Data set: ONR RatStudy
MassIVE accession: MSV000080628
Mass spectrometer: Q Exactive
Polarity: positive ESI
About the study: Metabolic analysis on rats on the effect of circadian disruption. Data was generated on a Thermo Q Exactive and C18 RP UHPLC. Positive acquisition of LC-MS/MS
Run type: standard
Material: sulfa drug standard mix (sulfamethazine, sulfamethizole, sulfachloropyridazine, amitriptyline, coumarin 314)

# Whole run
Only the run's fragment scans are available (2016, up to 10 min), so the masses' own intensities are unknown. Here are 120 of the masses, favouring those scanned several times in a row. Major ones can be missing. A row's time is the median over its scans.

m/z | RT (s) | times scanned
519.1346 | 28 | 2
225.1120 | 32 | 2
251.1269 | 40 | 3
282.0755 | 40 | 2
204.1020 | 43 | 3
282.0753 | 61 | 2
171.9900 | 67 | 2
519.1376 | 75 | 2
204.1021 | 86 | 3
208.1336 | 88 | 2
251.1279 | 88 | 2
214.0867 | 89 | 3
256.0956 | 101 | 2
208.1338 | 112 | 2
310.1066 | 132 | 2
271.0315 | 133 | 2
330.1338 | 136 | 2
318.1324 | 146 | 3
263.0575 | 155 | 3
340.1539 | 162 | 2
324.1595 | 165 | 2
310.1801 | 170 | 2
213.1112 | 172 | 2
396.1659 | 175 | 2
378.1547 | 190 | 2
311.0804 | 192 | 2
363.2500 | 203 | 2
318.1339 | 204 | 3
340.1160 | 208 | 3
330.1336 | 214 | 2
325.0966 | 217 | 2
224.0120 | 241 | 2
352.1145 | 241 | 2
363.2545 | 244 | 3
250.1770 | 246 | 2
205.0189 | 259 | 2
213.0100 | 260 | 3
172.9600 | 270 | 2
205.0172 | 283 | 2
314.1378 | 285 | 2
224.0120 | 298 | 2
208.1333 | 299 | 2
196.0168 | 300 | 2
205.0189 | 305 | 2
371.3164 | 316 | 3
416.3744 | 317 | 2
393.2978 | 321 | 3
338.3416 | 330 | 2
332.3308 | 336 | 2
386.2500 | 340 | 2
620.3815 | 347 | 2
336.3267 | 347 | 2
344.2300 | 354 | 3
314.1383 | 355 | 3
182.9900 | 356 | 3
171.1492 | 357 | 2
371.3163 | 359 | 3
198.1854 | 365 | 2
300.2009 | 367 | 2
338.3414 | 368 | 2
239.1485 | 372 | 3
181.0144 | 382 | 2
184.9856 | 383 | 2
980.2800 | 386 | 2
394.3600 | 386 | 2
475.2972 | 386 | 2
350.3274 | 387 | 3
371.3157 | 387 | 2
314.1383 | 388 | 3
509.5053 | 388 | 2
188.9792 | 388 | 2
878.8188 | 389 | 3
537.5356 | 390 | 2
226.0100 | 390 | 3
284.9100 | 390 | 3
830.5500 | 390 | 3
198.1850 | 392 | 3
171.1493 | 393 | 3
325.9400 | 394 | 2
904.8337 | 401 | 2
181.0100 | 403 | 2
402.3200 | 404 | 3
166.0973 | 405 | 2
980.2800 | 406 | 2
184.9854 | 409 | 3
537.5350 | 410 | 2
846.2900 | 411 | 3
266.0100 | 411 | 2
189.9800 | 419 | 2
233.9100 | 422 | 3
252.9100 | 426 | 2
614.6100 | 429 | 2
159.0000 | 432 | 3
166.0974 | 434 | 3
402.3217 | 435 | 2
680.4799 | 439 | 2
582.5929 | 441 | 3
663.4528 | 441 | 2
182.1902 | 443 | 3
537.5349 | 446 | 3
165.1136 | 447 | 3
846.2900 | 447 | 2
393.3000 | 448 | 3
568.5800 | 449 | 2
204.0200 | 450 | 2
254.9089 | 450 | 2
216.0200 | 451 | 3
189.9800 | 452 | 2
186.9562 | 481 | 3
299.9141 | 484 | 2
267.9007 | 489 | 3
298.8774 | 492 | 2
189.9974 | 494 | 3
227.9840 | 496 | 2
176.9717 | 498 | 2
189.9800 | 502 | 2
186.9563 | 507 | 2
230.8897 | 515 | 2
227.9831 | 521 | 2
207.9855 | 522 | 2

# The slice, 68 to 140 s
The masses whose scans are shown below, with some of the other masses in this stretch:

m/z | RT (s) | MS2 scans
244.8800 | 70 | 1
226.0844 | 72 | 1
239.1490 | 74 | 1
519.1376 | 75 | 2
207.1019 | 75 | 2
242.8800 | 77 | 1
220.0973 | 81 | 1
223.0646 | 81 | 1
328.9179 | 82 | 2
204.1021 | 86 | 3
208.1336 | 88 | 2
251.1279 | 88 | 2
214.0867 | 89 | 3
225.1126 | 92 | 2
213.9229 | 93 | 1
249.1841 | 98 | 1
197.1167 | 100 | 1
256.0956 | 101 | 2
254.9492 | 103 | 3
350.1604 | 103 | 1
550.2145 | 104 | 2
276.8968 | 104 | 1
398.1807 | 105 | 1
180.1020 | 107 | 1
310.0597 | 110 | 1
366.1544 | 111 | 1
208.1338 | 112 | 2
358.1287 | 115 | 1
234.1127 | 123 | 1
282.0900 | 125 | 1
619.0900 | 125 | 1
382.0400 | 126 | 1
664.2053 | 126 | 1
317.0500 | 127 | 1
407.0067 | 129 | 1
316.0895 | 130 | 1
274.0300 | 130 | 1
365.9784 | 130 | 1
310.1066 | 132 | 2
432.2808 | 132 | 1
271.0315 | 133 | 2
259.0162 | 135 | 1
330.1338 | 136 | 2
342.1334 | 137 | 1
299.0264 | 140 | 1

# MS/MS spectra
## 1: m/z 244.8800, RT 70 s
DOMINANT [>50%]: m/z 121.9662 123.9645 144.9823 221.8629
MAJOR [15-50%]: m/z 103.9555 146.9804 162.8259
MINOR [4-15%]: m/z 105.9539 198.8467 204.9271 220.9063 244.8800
Likely inorganic or metal-containing ion. (p = 0.80)

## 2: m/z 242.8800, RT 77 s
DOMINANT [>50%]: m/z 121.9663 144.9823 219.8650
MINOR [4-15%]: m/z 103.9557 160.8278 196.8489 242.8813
Likely inorganic or metal-containing ion. (p = 0.80)

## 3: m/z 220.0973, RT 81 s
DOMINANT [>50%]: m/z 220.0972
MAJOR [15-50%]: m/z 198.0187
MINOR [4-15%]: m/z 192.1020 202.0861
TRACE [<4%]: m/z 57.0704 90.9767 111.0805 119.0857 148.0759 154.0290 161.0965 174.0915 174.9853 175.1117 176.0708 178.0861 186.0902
Losses from the precursor: CO to 192.1020. Tentative composition C12H14NO3+.

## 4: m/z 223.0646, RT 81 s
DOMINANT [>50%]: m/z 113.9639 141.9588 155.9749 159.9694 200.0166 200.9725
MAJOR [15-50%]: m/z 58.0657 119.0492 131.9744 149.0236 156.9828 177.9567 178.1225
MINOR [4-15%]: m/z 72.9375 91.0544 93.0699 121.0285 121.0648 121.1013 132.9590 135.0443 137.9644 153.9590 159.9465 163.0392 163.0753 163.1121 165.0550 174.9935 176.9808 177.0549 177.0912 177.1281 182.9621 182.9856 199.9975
Low-mass fragments fit 93.0699 C7H9+, 91.0544 C7H7+, 58.0657 C3H8N+.

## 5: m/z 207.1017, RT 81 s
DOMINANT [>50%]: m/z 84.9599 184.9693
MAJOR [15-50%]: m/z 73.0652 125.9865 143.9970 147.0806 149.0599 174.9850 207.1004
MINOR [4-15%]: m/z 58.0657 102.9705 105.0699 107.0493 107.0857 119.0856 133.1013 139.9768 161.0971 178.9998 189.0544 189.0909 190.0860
Losses from the precursor: H2O to 189.0909, CH2O2 to 161.0971, C2H4O2 to 147.0806. Ion C12H15O3+, likely [M+H]+ of C12H14O3; structure open. Some main peaks are unassigned, so the spectrum may be mixed.

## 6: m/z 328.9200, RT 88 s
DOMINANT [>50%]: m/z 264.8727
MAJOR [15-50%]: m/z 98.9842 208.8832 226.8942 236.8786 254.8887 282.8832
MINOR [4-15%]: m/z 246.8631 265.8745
Likely inorganic or metal-containing ion. (p = 0.80)

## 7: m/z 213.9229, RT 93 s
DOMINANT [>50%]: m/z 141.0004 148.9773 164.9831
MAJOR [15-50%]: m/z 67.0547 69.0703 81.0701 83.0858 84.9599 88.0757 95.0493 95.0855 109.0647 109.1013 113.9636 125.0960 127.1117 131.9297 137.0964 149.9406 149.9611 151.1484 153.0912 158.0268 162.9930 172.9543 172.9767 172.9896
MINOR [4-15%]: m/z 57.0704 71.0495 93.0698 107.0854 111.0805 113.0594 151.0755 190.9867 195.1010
Not annotated.

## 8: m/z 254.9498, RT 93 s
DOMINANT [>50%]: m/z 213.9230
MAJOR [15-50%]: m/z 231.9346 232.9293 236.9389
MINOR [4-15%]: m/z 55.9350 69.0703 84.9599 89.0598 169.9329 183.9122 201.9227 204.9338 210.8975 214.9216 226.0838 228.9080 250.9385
Likely inorganic or metal-containing ion. (p = 0.80)

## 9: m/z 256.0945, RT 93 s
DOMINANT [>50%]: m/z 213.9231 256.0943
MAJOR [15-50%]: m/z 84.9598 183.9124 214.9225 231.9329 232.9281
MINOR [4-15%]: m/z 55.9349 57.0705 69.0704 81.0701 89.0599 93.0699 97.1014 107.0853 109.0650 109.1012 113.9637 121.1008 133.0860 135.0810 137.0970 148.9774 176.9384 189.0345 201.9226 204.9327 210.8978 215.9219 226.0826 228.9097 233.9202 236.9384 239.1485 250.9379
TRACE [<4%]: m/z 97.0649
Ion formula C13H15NNaO3+; adduct and structure open. Another ion of the same compound would help confirm this. Some main peaks are unassigned, so the spectrum may be mixed.

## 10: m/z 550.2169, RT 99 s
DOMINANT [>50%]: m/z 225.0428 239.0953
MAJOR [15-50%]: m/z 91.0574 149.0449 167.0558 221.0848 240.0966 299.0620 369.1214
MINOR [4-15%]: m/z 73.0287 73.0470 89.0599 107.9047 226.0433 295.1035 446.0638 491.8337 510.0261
Likely siloxane background ion. (p = 0.95)

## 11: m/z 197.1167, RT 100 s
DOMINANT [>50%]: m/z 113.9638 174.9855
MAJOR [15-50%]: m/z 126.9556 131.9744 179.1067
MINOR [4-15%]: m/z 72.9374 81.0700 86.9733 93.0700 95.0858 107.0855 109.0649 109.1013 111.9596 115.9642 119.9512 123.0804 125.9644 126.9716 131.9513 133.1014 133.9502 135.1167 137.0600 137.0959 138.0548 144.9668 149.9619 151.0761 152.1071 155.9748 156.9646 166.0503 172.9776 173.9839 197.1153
Losses from the precursor: H2O to 179.1067. Ion C11H17O3+, likely [M+H]+ of C11H16O3; structure open. Some main peaks are unassigned, so the spectrum may be mixed.

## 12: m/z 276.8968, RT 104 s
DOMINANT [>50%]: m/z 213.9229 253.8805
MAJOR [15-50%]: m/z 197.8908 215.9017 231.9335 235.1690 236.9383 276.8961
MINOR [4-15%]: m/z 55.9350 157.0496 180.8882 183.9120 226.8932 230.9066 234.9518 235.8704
Likely inorganic or metal-containing ion. (p = 0.80)

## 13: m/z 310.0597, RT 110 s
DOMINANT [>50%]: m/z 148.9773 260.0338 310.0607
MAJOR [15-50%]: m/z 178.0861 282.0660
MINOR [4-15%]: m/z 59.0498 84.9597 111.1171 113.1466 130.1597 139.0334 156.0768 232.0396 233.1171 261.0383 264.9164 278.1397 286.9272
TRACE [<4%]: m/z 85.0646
Losses from the precursor: CO to 282.0660.

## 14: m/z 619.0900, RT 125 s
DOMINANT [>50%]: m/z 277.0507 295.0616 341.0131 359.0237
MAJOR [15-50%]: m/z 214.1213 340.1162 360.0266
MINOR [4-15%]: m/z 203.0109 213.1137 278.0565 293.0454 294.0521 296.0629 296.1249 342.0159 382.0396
Formula candidates: C25H24NaO17+, score 0.18.

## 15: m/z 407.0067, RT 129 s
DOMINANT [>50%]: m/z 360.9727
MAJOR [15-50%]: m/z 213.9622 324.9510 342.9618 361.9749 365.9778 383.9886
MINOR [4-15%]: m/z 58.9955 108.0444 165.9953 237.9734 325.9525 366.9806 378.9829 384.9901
Likely inorganic or metal-containing ion. (p = 0.80)

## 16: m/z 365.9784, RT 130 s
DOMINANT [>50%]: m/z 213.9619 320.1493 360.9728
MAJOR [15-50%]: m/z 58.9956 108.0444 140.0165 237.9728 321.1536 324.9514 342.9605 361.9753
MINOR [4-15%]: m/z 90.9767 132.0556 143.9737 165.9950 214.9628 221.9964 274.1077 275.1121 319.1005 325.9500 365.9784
Likely inorganic or metal-containing ion. (p = 0.80)

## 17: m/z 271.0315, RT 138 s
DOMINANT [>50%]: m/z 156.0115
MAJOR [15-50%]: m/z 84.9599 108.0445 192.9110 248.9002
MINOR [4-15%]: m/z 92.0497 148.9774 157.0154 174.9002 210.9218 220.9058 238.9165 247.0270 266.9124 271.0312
[M+H]+ of C9H10N4O2S2, probably sulfamethizole, Cc1nnc(NS(=O)(=O)c2ccc(N)cc2)s1. (p = 0.77).
Ranked candidates for C9H10N4O2S2 [M+H]+:
- sulfamethizole, Cc1nnc(NS(=O)(=O)c2ccc(N)cc2)s1 0.77
- Cc1nsc(NS(=O)(=O)c2ccc(N)cc2)n1 0.07
- not listed 0.16

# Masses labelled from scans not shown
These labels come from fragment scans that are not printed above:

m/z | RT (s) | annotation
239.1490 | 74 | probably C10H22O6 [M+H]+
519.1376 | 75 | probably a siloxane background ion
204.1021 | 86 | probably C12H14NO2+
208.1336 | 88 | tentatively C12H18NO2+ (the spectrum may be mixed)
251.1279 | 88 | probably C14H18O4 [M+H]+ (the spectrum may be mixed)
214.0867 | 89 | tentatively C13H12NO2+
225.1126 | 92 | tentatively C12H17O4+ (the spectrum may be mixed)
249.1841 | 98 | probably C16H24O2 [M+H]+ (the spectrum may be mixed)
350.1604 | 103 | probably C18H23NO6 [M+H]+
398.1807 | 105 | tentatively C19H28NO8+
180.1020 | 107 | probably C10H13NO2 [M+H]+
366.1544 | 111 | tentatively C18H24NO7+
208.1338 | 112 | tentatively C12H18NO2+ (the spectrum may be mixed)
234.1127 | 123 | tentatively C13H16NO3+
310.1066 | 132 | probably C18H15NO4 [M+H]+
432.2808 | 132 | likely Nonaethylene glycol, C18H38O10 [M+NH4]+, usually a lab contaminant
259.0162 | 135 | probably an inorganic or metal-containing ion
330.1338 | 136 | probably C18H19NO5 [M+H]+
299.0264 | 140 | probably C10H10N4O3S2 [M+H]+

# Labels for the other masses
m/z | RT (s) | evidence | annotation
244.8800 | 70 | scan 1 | probably an inorganic or metal-containing ion
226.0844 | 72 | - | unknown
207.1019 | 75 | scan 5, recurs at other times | probably C12H14O3 [M+H]+ (the spectrum may be mixed) (perhaps background, or a peak's tail)
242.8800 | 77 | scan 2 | probably an inorganic or metal-containing ion
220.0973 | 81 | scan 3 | tentatively C12H14NO3+
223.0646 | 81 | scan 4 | unknown
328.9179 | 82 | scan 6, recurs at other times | probably an inorganic or metal-containing ion (perhaps background, or a peak's tail)
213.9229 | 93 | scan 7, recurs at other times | unknown (perhaps background, or a peak's tail)
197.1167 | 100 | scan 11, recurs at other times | probably C11H16O3 [M+H]+ (the spectrum may be mixed) (perhaps background, or a peak's tail)
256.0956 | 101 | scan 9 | probably C13H15NNaO3+ (the spectrum may be mixed)
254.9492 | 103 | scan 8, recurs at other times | probably an inorganic or metal-containing ion (perhaps background, or a peak's tail)
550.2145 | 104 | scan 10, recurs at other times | probably a siloxane background ion (perhaps background, or a peak's tail)
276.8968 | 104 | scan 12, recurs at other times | probably an inorganic or metal-containing ion (perhaps background, or a peak's tail)
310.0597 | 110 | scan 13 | unknown
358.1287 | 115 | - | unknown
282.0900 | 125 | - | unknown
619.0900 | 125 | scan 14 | unknown
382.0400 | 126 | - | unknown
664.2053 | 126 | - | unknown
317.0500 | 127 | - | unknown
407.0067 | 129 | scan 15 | probably an inorganic or metal-containing ion
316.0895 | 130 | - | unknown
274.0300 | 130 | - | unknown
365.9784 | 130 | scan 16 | probably an inorganic or metal-containing ion
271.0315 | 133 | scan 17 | likely sulfamethizole, C9H10N4O2S2 [M+H]+, often an added standard
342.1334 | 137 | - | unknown